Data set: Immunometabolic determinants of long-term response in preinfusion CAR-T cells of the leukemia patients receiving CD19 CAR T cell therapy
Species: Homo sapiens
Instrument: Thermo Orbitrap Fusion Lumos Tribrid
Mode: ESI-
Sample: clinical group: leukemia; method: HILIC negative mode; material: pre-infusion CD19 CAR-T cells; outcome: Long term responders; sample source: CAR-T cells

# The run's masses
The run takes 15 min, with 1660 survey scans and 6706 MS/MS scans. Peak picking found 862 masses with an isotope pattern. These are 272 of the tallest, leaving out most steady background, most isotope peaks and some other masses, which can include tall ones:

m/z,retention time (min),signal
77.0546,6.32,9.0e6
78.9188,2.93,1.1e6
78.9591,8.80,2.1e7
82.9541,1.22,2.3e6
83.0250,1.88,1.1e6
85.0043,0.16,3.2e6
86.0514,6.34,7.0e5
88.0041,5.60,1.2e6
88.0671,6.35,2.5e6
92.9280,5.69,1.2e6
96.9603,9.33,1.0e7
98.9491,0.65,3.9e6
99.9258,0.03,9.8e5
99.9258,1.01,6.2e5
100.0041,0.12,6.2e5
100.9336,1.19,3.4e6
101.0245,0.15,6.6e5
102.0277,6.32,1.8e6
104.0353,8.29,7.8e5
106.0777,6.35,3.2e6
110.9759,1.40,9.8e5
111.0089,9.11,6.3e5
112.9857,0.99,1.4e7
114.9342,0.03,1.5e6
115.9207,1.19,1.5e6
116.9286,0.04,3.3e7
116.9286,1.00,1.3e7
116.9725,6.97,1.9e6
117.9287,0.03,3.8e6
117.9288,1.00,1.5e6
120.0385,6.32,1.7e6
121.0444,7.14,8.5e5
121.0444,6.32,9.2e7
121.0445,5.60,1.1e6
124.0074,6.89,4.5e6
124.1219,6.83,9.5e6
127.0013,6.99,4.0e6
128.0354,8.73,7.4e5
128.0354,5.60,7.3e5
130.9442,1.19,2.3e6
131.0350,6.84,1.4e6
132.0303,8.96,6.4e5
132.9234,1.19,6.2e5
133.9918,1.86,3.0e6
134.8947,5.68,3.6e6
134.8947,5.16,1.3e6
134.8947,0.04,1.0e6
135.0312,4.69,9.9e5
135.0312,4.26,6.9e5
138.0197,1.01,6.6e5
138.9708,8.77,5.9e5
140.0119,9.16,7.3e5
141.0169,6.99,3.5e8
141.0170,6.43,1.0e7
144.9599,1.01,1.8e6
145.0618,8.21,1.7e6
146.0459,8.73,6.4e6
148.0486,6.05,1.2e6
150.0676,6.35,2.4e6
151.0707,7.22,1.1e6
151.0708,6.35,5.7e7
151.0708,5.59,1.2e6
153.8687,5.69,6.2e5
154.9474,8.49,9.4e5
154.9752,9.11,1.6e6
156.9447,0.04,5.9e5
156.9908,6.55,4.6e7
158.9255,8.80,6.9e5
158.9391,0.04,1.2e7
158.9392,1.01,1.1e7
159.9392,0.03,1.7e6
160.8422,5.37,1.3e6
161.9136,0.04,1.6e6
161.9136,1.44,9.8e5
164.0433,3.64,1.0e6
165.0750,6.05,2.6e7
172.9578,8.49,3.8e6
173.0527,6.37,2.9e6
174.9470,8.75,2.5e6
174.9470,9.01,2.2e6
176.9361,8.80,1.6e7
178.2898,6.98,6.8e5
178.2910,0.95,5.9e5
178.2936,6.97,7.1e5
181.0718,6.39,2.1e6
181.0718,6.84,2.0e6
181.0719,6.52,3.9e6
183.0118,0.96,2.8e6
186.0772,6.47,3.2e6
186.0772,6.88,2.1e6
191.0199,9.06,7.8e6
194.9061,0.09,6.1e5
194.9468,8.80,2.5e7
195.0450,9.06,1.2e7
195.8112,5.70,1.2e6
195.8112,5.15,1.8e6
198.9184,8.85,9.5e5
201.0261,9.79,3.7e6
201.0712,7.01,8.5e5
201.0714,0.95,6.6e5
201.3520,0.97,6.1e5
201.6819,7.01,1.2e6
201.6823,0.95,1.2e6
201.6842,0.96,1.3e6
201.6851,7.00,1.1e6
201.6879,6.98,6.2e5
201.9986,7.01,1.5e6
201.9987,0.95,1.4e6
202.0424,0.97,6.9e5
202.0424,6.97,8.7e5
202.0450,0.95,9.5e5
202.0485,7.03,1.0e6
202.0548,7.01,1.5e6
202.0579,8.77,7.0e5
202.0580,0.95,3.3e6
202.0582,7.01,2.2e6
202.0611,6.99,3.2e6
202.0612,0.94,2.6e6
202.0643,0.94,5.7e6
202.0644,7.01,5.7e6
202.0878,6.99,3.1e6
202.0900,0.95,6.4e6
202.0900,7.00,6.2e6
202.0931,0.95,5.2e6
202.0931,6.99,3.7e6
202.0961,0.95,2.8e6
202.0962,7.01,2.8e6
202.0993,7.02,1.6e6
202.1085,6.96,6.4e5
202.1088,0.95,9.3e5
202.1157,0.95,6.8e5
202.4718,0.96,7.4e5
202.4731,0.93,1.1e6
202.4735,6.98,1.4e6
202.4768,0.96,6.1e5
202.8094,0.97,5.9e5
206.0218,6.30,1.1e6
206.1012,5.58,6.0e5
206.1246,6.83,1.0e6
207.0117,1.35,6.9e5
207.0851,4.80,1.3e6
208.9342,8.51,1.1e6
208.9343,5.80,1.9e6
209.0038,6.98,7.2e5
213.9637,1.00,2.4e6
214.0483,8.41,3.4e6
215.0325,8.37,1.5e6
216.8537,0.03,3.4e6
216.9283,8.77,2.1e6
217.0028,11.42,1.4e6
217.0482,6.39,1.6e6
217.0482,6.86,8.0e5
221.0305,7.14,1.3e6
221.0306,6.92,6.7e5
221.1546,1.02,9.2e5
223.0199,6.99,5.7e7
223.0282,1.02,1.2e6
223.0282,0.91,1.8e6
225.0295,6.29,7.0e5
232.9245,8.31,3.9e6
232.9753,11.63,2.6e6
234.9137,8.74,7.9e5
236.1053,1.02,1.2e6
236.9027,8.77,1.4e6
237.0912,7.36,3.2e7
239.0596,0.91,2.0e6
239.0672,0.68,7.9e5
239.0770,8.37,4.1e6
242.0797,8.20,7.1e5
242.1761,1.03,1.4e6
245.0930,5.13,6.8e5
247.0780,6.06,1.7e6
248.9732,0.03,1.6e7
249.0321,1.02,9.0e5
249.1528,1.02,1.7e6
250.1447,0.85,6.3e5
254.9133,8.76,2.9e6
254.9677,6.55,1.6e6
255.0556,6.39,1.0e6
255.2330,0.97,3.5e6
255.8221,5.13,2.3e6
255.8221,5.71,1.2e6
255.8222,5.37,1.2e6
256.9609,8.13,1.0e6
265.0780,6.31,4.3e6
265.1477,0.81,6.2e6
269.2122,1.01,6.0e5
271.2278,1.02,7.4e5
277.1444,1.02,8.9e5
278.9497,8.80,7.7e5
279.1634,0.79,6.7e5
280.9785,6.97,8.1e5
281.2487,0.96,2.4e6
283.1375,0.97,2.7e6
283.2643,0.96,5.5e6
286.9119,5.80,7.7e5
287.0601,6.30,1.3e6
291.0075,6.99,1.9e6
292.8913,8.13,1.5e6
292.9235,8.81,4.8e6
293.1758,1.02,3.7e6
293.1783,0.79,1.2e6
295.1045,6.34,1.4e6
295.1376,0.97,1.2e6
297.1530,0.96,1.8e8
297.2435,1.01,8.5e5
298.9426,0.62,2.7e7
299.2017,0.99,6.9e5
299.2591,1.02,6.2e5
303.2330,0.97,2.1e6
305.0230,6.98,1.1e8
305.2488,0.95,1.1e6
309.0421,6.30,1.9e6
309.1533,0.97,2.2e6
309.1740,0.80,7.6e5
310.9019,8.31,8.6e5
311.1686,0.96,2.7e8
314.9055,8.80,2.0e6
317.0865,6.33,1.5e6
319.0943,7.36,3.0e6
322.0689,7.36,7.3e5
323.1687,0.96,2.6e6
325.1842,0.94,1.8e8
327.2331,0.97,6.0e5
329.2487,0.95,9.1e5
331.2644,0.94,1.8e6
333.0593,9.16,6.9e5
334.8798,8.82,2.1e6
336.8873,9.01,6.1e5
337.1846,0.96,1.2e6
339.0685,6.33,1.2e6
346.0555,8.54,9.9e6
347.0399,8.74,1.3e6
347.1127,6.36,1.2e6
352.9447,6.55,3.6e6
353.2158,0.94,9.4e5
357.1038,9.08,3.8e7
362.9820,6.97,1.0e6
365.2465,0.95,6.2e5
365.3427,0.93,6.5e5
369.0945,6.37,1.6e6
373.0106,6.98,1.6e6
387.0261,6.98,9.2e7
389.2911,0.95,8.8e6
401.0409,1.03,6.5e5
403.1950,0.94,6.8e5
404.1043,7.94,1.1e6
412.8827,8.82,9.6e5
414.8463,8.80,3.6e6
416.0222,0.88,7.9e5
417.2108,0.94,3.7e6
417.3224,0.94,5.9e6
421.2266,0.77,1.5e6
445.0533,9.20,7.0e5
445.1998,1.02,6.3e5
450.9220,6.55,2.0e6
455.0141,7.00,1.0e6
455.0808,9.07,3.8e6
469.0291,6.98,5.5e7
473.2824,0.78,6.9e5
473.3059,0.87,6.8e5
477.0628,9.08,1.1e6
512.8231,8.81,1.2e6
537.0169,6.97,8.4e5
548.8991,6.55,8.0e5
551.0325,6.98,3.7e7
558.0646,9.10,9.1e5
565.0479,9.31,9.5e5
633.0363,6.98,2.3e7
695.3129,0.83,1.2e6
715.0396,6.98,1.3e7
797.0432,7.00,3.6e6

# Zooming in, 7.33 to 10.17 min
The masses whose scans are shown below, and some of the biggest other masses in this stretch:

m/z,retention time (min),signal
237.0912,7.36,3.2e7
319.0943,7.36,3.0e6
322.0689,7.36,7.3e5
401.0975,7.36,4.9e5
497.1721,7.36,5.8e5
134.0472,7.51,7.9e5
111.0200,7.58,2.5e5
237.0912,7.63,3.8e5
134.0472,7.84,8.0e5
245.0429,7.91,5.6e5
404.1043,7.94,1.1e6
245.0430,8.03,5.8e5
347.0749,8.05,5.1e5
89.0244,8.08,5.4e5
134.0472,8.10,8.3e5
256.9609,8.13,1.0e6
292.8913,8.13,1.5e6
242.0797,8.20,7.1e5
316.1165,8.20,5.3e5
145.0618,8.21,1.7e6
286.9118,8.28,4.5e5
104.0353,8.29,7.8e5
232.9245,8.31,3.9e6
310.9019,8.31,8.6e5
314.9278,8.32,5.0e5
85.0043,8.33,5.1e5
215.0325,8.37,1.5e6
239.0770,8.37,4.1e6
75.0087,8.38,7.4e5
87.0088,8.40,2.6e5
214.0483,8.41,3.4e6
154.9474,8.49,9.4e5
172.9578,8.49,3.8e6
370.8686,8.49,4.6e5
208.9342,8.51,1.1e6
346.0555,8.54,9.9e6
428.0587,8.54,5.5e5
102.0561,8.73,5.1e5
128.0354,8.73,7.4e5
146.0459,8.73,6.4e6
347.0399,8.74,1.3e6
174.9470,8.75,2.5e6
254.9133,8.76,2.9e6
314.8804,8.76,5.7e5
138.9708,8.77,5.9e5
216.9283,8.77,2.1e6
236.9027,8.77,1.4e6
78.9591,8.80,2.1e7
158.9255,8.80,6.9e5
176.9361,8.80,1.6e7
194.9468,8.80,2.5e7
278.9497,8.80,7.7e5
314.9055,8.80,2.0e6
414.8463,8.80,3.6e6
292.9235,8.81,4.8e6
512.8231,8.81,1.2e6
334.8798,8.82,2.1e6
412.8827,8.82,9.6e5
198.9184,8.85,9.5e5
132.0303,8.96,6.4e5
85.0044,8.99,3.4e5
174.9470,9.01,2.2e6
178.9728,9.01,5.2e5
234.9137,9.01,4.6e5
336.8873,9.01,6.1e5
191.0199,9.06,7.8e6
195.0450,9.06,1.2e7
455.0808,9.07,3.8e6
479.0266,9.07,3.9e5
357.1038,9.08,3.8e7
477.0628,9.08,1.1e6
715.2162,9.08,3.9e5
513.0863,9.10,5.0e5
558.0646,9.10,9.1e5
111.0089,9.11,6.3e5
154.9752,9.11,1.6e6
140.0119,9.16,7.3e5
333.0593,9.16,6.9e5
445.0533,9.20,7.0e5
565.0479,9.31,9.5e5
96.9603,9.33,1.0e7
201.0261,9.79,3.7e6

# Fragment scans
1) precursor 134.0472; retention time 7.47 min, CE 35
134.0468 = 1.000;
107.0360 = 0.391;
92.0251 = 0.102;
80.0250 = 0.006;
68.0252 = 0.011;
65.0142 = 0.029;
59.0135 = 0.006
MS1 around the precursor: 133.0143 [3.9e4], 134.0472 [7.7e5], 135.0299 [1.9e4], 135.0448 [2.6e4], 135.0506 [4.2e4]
Level 2: Adenine | C5H5N5 | [M-H]- | Nc1ncnc2[nH]cnc12. Compound class: Organoheterocyclic compounds / Imidazopyrimidines.
Assigned peaks: 65.0142 C3HN2- loss of C2H3N3; 80.0250 C3H2N3- loss of C2H2N2; 92.0251 C4H2N3- loss of CH2N2; 107.0360 C4H3N4- loss of HCN; 134.0468 C5H4N5- precursor

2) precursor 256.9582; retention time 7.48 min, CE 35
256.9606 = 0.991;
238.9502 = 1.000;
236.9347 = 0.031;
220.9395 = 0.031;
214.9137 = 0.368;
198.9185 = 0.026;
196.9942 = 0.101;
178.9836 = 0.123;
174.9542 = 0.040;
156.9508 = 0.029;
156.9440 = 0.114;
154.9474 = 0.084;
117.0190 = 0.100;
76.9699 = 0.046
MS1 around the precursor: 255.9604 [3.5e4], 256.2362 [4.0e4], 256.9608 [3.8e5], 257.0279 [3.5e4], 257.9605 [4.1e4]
Likely inorganic or metal-containing ion. Confidence 0.80.

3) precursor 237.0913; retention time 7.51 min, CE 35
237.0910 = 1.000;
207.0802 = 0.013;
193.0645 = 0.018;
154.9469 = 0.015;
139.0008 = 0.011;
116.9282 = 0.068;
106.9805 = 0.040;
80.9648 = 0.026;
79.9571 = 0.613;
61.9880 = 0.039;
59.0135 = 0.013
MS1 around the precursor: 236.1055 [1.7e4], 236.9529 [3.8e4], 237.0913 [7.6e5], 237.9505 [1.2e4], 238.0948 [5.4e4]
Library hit: 4-(2-Hydroxyethyl)-1-piperazineethanesulfonic acid; C8H18N2O4S; [M-H]-; O=S(=O)(O)CCN1CCN(CCO)CC1. Isomers are not excluded. Belongs to Diazinanes.
Assigned peaks: 80.9648 HO3S-; 106.9805 C2H3O3S-; 193.0645 C6H13N2O3S- loss of C2H4O; 237.0910 C8H17N2O4S- precursor

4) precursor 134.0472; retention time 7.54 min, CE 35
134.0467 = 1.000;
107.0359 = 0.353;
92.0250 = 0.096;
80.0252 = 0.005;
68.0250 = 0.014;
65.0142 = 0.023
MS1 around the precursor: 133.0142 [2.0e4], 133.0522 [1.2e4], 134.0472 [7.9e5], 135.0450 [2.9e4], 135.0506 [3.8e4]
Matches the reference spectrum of Adenine. Formula C5H5N5, ion [M-H]-, structure n1cnc2[nH]cnc2c1N. Isomers are not excluded. Class: Organoheterocyclic compounds > Imidazopyrimidines.
Assigned peaks: 65.0142 C3HN2- loss of C2H3N3; 80.0252 C3H2N3- loss of C2H2N2; 92.0250 C4H2N3- loss of CH2N2; 107.0359 C4H3N4- loss of HCN; 134.0467 C5H4N5- precursor

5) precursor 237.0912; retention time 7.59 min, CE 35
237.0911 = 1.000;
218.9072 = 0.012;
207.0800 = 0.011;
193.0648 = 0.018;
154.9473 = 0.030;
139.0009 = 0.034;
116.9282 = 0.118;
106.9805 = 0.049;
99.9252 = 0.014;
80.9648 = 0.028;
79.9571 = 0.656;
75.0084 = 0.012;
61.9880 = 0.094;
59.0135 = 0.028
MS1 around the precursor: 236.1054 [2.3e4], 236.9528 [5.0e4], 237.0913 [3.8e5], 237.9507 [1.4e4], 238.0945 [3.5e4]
Level 3: C8H18N2O4S | [M-H]- | 4-(2-Hydroxyethyl)-1-piperazineethanesulfonic acid or isomer | O=S(=O)(O)CCN1CCN(CCO)CC1. Compound class: Organoheterocyclic compounds / Diazinanes.
Assigned peaks: 80.9648 HO3S-; 106.9805 C2H3O3S-; 193.0648 C6H13N2O3S- loss of C2H4O; 237.0911 C8H17N2O4S- precursor

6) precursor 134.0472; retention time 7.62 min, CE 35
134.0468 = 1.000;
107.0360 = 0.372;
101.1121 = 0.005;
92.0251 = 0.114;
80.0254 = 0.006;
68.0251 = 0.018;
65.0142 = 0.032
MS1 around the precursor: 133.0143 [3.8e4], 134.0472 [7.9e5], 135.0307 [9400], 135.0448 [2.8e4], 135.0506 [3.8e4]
Putatively Adenine (C5H5N5, [M-H]-): Nc1ncnc2[nH]cnc12. (Imidazopyrimidines).
Assigned peaks: 65.0142 C3HN2- loss of C2H3N3; 80.0254 C3H2N3- loss of C2H2N2; 92.0251 C4H2N3- loss of CH2N2; 107.0360 C4H3N4- loss of HCN; 134.0468 C5H4N5- precursor

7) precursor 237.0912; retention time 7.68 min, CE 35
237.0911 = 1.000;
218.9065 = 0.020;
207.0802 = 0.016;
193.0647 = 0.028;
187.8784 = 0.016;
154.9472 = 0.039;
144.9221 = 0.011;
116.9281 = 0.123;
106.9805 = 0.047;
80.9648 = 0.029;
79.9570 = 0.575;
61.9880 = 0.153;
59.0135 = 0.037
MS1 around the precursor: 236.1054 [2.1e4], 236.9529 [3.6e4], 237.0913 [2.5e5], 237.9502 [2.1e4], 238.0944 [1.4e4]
Level 3: C8H18N2O4S | [M-H]- | 4-(2-Hydroxyethyl)-1-piperazineethanesulfonic acid or isomer | O=S(=O)(O)CCN1CCN(CCO)CC1. Belongs to Organoheterocyclic compounds / Diazinanes.
Assigned peaks: 80.9648 HO3S-; 106.9805 C2H3O3S-; 193.0647 C6H13N2O3S- loss of C2H4O; 237.0911 C8H17N2O4S- precursor

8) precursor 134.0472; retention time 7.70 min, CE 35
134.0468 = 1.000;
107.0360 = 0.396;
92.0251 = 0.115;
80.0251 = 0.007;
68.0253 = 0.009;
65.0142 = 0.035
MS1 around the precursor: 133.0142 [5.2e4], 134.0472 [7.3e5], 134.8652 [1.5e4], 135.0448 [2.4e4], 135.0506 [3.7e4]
Level 2: Adenine | C5H5N5 | [M-H]- | Nc1ncnc2[nH]cnc12. Compound class: Organoheterocyclic compounds / Imidazopyrimidines.
Assigned peaks: 65.0142 C3HN2- loss of C2H3N3; 80.0251 C3H2N3- loss of C2H2N2; 92.0251 C4H2N3- loss of CH2N2; 107.0360 C4H3N4- loss of HCN; 134.0468 C5H4N5- precursor

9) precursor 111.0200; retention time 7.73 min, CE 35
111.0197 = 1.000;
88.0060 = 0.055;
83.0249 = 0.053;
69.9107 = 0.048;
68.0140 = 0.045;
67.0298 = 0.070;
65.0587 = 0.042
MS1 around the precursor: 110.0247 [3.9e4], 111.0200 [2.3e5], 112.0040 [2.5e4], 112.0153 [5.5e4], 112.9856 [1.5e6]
C4H3N2O2-; most likely C4H4N2O2 as [M-H]-. No structure assigned. Confidence 0.98.
Assigned peaks: 67.0298 C3H3N2- loss of CO2; 68.0140 C3H2NO- loss of HNCO; 83.0249 C3H3N2O- loss of CO; 111.0197 C4H3N2O2- precursor
Structure candidates for C4H4N2O2 [M-H]-, most likely first: Uracil, O=c1cc[nH]c(=O)[nH]1: 33%; 3H-imidazole-4-carboxylic acid, O=C(O)c1c[nH]cn1: 5%; 3,4-diiminooxolan-2-one, N=C1COC(=O)C1=N: 4%; 1H-pyrazole-4-carboxylic acid, O=C(O)c1cn[nH]c1: 3%; not listed: 55%

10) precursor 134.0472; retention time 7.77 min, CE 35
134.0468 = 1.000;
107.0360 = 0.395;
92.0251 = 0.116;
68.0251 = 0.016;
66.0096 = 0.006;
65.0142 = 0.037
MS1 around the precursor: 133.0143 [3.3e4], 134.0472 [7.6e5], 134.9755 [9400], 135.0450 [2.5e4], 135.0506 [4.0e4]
C5H5N5, seen as [M-H]-; assigned to Adenine, Nc1nc[nH]c2ncnc1-2. Confidence 0.95.
Assigned peaks: 65.0142 C3HN2- loss of C2H3N3; 92.0251 C4H2N3- loss of CH2N2; 107.0360 C4H3N4- loss of HCN; 134.0468 C5H4N5- precursor
Structure candidates for C5H5N5 [M-H]-, most likely first: Adenine, Nc1nc[nH]c2ncnc1-2: 95%; not listed: 5%

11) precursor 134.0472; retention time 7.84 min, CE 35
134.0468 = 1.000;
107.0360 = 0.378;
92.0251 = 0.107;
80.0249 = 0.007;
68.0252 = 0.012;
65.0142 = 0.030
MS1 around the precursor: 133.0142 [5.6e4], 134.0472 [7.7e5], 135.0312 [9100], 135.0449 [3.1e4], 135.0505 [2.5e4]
Adenine, C5H5N5, [M-H]-, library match (level 2). SMILES Nc1ncnc2[nH]cnc12. Belongs to Organoheterocyclic compounds / Imidazopyrimidines.
Assigned peaks: 65.0142 C3HN2- loss of C2H3N3; 80.0249 C3H2N3- loss of C2H2N2; 92.0251 C4H2N3- loss of CH2N2; 107.0360 C4H3N4- loss of HCN; 134.0468 C5H4N5- precursor

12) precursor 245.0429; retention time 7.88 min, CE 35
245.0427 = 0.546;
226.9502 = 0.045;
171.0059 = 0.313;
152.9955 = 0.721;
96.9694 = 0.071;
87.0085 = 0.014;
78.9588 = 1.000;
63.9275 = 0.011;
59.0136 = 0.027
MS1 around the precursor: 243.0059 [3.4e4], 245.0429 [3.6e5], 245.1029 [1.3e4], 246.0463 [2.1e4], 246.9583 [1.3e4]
Composition C6H14O8P-; not identified further. Confidence 1.00.
Assigned peaks: 78.9588 O3P-; 96.9694 H2O4P-; 152.9955 C3H6O5P- loss of C3H8O3; 171.0059 C3H8O6P- loss of C3H6O2; 245.0427 C6H14O8P- precursor

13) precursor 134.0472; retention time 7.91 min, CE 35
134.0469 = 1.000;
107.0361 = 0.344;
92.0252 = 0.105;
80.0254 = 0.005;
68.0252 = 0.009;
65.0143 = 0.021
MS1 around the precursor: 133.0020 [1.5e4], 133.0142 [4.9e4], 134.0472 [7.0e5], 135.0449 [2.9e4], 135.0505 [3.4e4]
Putatively Adenine (C5H5N5, [M-H]-): Nc1ncnc2[nH]cnc12. Belongs to Organoheterocyclic compounds > Imidazopyrimidines.
Assigned peaks: 65.0143 C3HN2- loss of C2H3N3; 80.0254 C3H2N3- loss of C2H2N2; 92.0252 C4H2N3- loss of CH2N2; 107.0361 C4H3N4- loss of HCN; 134.0469 C5H4N5- precursor

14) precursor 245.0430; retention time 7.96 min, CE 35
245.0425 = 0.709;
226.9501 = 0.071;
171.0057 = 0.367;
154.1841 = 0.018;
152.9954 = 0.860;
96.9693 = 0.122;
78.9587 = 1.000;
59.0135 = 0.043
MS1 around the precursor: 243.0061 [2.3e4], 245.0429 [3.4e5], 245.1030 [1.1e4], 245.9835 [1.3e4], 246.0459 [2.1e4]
Composition C6H14O8P-; not identified further. Confidence 1.00.
Assigned peaks: 59.0135 C2H3O2-; 78.9587 O3P-; 96.9693 H2O4P-; 152.9954 C3H6O5P- loss of C3H8O3; 171.0057 C3H8O6P- loss of C3H6O2; 245.0425 C6H14O8P- precursor

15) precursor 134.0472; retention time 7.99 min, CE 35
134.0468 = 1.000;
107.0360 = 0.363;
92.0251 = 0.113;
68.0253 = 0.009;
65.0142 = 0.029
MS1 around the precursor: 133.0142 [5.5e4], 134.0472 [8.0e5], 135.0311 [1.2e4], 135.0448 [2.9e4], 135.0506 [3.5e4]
C5H5N5, seen as [M-H]-; assigned to Adenine, Nc1nc[nH]c2ncnc1-2. Confidence 0.95.
Assigned peaks: 65.0142 C3HN2- loss of C2H3N3; 92.0251 C4H2N3- loss of CH2N2; 107.0360 C4H3N4- loss of HCN; 134.0468 C5H4N5- precursor
Structure candidates for C5H5N5 [M-H]-, most likely first: Adenine, Nc1nc[nH]c2ncnc1-2: 95%; not listed: 5%

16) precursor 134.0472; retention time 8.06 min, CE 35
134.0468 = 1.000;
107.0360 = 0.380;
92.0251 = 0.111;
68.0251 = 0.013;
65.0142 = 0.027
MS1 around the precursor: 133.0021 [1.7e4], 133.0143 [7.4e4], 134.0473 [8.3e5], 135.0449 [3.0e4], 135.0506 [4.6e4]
C5H5N5, seen as [M-H]-; assigned to Adenine, Nc1nc[nH]c2ncnc1-2. Confidence 0.95.
Assigned peaks: 65.0142 C3HN2- loss of C2H3N3; 92.0251 C4H2N3- loss of CH2N2; 107.0360 C4H3N4- loss of HCN; 134.0468 C5H4N5- precursor
Structure candidates for C5H5N5 [M-H]-, most likely first: Adenine, Nc1nc[nH]c2ncnc1-2: 95%; not listed: 5%

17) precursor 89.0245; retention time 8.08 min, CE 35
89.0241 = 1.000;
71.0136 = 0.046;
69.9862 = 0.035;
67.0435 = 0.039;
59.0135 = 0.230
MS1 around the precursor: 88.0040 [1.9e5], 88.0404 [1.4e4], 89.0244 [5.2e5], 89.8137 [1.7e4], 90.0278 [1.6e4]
C3H5O3-; most likely C3H6O3 as [M-H]-. No structure assigned. Confidence 0.92.
Assigned peaks: 59.0135 C2H3O2- loss of CH2O; 71.0136 C3H3O2- loss of H2O; 89.0241 C3H5O3- precursor
Structure candidates for C3H6O3 [M-H]-, most likely first: Dihydroxyacetone, O=C(CO)CO: 30%; 3-hydroxypropionic acid, O=C(O)CCO: 7%; 2-methyloxirane-2,3-diol, CC1(O)OC1O: 5%; not listed: 58%

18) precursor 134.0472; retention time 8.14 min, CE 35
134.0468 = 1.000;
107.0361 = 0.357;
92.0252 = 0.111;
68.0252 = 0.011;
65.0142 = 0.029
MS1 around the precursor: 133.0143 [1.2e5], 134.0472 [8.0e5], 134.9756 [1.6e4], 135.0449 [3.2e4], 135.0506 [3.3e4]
C5H5N5, seen as [M-H]-; assigned to Adenine, Nc1nc[nH]c2ncnc1-2. Confidence 0.95.
Assigned peaks: 65.0142 C3HN2- loss of C2H3N3; 92.0252 C4H2N3- loss of CH2N2; 107.0361 C4H3N4- loss of HCN; 134.0468 C5H4N5- precursor
Structure candidates for C5H5N5 [M-H]-, most likely first: Adenine, Nc1nc[nH]c2ncnc1-2: 95%; not listed: 5%

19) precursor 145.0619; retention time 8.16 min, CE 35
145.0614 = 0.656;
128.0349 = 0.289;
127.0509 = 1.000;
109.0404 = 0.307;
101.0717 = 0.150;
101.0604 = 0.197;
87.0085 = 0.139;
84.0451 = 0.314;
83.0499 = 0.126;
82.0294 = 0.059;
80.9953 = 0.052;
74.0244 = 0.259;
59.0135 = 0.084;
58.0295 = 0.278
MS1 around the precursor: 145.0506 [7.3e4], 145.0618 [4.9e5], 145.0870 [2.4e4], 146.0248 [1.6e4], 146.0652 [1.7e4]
Level 2: Glutamine | C5H10N2O3 | [M-H]- | N=C(O)CCC(N)C(=O)O The spectrum does not separate it from Ala-gly (CC(N)C(=O)NCC(=O)O). (Organic acids and derivatives > Carboxylic acids and derivatives).
Assigned peaks: 58.0295 C2H4NO- loss of C3H5NO2; 74.0244 C2H4NO2- loss of C3H5NO; 82.0294 C4H4NO- loss of CH5NO2; 84.0451 C4H6NO- loss of CH3NO2; 101.0717 C4H9N2O- loss of CO2; 109.0404 C5H5N2O- loss of 2 H2O; 127.0509 C5H7N2O2- loss of H2O; 128.0349 C5H6NO3- loss of NH3; 145.0614 C5H9N2O3- precursor

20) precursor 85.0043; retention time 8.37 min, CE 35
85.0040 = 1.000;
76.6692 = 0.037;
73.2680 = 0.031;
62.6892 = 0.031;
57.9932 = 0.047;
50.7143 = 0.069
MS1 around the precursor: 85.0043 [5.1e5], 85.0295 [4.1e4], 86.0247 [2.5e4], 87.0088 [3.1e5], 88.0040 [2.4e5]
Composition C2HN2O2-; not identified further. A better scan would help confirm this.

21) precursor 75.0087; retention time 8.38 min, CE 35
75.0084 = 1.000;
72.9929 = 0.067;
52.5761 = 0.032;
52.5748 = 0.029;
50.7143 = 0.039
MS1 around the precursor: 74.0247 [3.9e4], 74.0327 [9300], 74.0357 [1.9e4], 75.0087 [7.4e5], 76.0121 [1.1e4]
Composition C2H3O3-; not identified further. A better scan would help confirm this.

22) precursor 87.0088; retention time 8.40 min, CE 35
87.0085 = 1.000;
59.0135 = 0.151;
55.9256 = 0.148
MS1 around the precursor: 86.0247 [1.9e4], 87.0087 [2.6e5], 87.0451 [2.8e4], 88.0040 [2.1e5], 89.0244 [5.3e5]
C3H3O3-; most likely C3H4O3 as [M-H]-. No structure assigned. A better scan would help confirm this. Confidence 0.73.
Assigned peaks: 59.0135 C2H3O2- loss of CO; 87.0085 C3H3O3- precursor
Structure candidates for C3H4O3 [M-H]-, most likely first: Pyruvic acid, CC(=O)C(=O)O: 37%; 3-Oxopropanoic acid, O=CCC(=O)O: 7%; not listed: 56%

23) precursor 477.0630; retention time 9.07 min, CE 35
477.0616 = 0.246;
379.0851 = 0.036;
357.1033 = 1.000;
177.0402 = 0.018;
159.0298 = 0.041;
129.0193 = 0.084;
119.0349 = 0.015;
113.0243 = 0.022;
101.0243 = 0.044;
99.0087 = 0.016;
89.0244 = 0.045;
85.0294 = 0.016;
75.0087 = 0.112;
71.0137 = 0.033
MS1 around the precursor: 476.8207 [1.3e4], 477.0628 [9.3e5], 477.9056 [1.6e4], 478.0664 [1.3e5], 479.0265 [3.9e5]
Small ions: 129.0193 C5H5O4-, 75.0087 C2H3O3-.

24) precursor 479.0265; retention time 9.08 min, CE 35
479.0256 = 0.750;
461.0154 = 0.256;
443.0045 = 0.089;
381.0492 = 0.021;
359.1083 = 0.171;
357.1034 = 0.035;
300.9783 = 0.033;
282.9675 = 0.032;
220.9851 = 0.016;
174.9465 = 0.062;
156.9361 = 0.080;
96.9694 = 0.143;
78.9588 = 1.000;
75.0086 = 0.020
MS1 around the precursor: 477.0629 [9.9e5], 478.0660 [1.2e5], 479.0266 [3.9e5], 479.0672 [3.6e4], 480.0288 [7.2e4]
Candidate ion formulas, none certain: C15H17N2O12P2-, score 0.85; C13H20O15PS-, score 0.15. If right, neutral C15H18N2O12P2, [M-H]-. Under C15H17N2O12P2-: fragment formulas: 461.0154 C15H15N2O11P2-, 443.0045 C15H13N2O10P2-, 174.9465 C3HN2O3P2-, 96.9694 H2O4P-, 78.9588 O3P-. Neutral losses: H2O to 461.0154.

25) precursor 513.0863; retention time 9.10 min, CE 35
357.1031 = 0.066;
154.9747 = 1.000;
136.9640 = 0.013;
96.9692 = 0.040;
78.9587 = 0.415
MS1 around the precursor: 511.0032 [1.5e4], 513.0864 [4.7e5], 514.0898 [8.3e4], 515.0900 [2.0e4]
Likely inorganic or metal-containing ion. Confidence 0.80.

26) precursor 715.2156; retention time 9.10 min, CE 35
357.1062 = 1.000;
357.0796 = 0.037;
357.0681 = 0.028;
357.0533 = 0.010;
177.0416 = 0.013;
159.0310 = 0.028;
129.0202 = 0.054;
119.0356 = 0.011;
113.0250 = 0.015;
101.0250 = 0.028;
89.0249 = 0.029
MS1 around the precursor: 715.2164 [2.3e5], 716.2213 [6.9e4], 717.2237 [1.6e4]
Composition C24H43O24-; not identified further. This ion alone may not settle the call.

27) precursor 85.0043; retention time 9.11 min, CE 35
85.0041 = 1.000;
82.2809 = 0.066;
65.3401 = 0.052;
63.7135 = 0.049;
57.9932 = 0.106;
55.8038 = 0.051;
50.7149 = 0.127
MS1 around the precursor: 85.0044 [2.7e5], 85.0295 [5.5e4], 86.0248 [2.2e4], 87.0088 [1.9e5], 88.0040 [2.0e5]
Composition C2HN2O2-; not identified further. A better scan would help confirm this.

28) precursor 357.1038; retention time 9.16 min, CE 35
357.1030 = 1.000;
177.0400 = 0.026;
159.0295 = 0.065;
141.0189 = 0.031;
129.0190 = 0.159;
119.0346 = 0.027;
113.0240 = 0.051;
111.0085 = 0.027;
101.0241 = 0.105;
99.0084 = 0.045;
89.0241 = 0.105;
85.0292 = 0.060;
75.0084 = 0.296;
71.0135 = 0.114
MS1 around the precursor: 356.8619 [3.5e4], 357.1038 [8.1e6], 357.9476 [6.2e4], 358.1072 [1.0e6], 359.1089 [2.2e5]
[M-H]- of Lactobionic acid (C12H22O12); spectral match. C(O)C(O)C(OC1OC(CO)C(O)C(O)C1O)C(O)C(O)C(=O)O No standard was run, so an isomer is possible. Belongs to Lipids and lipid-like molecules > Fatty Acyls.
Assigned peaks: 71.0135 C3H3O2-; 75.0084 C2H3O3-; 85.0292 C4H5O2-; 89.0241 C3H5O3-; 99.0084 C4H3O3-; 101.0241 C4H5O3-; 111.0085 C5H3O3-; 113.0240 C5H5O3-; 119.0346 C4H7O4-; 129.0190 C5H5O4-; 141.0189 C6H5O4-; 159.0295 C6H7O5-; 177.0400 C6H9O6-; 357.1030 C12H21O12- precursor

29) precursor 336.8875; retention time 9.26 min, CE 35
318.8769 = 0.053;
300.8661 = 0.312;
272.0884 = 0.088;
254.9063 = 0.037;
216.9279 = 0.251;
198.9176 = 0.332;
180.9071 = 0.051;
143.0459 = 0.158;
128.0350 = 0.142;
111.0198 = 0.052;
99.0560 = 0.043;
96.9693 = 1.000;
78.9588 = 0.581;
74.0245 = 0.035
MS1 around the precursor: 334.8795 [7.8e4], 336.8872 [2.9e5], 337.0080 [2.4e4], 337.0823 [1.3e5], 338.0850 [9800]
Likely inorganic or metal-containing ion. Confidence 0.80.

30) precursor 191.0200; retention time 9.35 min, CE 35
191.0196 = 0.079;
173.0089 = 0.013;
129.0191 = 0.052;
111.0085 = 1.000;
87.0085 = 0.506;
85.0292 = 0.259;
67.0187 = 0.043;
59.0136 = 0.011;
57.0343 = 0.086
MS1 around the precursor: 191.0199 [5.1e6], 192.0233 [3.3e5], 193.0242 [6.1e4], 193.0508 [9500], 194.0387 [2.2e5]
Putatively Citric acid (C6H8O7, [M-H]-): O=C(O)CC(O)(CC(=O)O)C(=O)O A positional isomer or stereoisomer could give the same spectrum. Class: Organic acids and derivatives > Carboxylic acids and derivatives.
Assigned peaks: 57.0343 C3H5O-; 59.0136 C2H3O2- acetate or sugar cross-ring ion; 67.0187 C4H3O-; 85.0292 C4H5O2-; 87.0085 C3H3O3-; 111.0085 C5H3O3- loss of CH4O4; 129.0191 C5H5O4- loss of CH2O3; 191.0196 C6H7O7- precursor

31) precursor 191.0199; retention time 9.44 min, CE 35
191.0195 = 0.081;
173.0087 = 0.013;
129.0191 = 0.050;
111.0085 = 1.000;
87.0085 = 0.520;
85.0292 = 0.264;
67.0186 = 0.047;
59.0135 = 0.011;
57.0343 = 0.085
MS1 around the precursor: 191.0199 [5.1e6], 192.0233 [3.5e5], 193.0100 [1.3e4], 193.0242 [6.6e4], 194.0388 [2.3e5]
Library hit: Citric acid; C6H8O7; [M-H]-; O=C(O)CC(O)(CC(=O)O)C(=O)O. No standard was run, so an isomer is possible. Compound class: Carboxylic acids and derivatives.
Assigned peaks: 57.0343 C3H5O-; 59.0135 C2H3O2- acetate or sugar cross-ring ion; 67.0186 C4H3O-; 85.0292 C4H5O2-; 87.0085 C3H3O3-; 111.0085 C5H3O3- loss of CH4O4; 129.0191 C5H5O4- loss of CH2O3; 191.0195 C6H7O7- precursor

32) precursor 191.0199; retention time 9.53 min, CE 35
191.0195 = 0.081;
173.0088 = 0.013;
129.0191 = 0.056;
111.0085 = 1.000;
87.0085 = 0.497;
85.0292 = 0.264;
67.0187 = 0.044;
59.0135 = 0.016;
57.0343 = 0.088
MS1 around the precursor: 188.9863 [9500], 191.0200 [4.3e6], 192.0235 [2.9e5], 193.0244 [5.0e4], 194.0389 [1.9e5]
C6H8O7, seen as [M-H]-. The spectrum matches Citric acid, O=C(O)CC(O)(CC(=O)O)C(=O)O (MSI level 2). Class: Organic acids and derivatives / Carboxylic acids and derivatives.
Assigned peaks: 57.0343 C3H5O-; 59.0135 C2H3O2- acetate or sugar cross-ring ion; 67.0187 C4H3O-; 85.0292 C4H5O2-; 87.0085 C3H3O3-; 111.0085 C5H3O3- loss of CH4O4; 129.0191 C5H5O4- loss of CH2O3; 191.0195 C6H7O7- precursor

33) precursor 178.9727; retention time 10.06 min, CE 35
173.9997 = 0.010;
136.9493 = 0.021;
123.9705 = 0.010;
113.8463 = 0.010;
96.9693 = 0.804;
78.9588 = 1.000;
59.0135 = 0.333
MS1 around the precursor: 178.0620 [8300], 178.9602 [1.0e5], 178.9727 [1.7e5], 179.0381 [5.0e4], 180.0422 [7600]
Likely salt cluster ion: C2H5O6PNa-. Confidence 0.96. The spectrum may be mixed.

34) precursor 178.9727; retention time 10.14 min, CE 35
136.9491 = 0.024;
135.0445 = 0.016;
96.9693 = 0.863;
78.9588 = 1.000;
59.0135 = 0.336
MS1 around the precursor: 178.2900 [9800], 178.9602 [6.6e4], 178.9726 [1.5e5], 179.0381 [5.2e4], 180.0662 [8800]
Likely salt cluster ion: C2H5O6PNa-. Confidence 0.96. The spectrum may be mixed.

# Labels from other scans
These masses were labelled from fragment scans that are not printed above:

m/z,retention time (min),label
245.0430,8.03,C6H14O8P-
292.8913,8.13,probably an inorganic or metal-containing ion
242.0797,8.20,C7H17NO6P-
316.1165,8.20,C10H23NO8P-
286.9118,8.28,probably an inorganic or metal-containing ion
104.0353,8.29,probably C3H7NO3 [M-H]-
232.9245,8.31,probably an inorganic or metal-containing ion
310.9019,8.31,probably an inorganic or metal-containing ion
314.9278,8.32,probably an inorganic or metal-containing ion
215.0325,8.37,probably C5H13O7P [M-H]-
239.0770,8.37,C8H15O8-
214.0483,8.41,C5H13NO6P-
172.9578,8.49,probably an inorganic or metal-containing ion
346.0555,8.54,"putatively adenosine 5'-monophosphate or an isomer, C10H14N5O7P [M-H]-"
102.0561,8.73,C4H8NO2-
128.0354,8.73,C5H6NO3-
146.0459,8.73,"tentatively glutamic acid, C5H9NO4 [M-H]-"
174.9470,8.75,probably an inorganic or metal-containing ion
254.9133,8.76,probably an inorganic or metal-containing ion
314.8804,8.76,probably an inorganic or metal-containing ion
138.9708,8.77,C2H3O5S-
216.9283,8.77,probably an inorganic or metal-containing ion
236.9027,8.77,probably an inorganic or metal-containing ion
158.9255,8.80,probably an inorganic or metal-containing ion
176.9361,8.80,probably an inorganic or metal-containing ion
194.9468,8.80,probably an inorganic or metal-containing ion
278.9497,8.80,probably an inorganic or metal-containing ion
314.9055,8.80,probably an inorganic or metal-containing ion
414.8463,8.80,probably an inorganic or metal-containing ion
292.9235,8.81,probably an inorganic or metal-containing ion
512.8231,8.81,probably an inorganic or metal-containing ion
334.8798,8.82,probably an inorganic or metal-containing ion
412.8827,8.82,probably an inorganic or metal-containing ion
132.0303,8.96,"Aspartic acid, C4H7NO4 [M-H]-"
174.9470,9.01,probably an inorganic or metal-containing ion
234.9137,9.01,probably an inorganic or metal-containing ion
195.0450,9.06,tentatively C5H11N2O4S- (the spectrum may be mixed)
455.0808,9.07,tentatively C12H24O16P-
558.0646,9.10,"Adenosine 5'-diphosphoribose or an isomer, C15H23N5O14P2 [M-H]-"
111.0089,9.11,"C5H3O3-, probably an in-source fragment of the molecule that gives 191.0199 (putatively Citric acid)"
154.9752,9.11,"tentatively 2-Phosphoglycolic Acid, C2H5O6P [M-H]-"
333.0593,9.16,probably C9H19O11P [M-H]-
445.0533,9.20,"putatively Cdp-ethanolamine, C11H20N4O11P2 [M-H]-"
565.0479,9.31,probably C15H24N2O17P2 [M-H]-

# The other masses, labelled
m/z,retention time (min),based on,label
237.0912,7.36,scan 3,"putatively 4-(2-Hydroxyethyl)-1-piperazineethanesulfonic acid, C8H18N2O4S [M-H]-, usually a lab contaminant"
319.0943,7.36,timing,"probably [M-H+CH3COONa]- of the molecule that gives 237.0912 (C8H18N2O4S), usually a lab contaminant"
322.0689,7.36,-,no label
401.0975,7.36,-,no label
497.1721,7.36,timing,"probably [2M+Na-2H]- of the molecule that gives 237.0912 (C8H18N2O4S), usually a lab contaminant"
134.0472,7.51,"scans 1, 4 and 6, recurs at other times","putatively Adenine, C5H5N5 [M-H]- (perhaps background, or a peak's tail)"
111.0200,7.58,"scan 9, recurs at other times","probably C4H4N2O2 [M-H]- (perhaps background, or a peak's tail)"
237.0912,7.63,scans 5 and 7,"tentatively 4-(2-Hydroxyethyl)-1-piperazineethanesulfonic acid or an isomer, C8H18N2O4S [M-H]-, usually a lab contaminant"
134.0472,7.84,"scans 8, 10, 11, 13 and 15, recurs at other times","putatively Adenine, C5H5N5 [M-H]- (perhaps background, or a peak's tail)"
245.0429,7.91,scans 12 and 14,C6H14O8P-
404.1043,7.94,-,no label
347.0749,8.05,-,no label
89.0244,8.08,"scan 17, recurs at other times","probably C3H6O3 [M-H]- (perhaps background, or a peak's tail)"
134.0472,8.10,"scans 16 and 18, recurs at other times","Adenine, C5H5N5 [M-H]- (perhaps background, or a peak's tail)"
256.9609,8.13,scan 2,probably an inorganic or metal-containing ion
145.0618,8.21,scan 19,"putatively Glutamine or an isomer, C5H10N2O3 [M-H]-"
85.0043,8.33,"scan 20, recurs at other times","probably C2HN2O2- (perhaps background, or a peak's tail)"
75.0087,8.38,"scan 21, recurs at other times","probably C2H3O3- (perhaps background, or a peak's tail)"
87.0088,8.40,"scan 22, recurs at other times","probably C3H4O3 [M-H]- (perhaps background, or a peak's tail)"
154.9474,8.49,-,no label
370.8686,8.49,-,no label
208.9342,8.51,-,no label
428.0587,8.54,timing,probably [M-H+CH3COONa]- of the molecule that gives 346.0555 (putatively adenosine 5'-monophosphate or an isomer)
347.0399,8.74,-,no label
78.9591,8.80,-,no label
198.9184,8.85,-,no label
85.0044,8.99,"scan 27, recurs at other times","probably C2HN2O2- (perhaps background, or a peak's tail)"
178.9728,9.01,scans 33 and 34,probably a salt cluster ion
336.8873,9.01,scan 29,probably an inorganic or metal-containing ion
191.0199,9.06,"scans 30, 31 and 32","putatively Citric acid, C6H8O7 [M-H]-"
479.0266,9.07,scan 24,no label
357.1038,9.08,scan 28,"putatively Lactobionic acid or an isomer, C12H22O12 [M-H]-"
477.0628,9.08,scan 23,no label
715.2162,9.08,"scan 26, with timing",probably [2M-H]- of the molecule that gives 357.1038 (putatively Lactobionic acid or an isomer)
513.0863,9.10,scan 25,probably an inorganic or metal-containing ion
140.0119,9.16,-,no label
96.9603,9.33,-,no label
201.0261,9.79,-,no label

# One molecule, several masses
- At 7.36 min, 3 masses probably come from one molecule, putatively 4-(2-Hydroxyethyl)-1-piperazineethanesulfonic acid (C8H18N2O4S), usually a lab contaminant: 237.0912 [M-H]-, 319.0943 [M-H+CH3COONa]- and 497.1721 [2M+Na-2H]-.
- At 8.54 min, 2 masses probably come from one molecule, putatively adenosine 5'-monophosphate or an isomer (C10H14N5O7P): 346.0555 [M-H]- and 428.0587 [M-H+CH3COONa]-.
- At 9.06 min, 2 masses probably come from one molecule, putatively Citric acid (C6H8O7): 191.0199 [M-H]- and 111.0089 fragment.
- At 9.08 min, 2 masses probably come from one molecule, putatively Lactobionic acid or an isomer (C12H22O12): 357.1038 [M-H]- and 715.2162 [2M-H]-.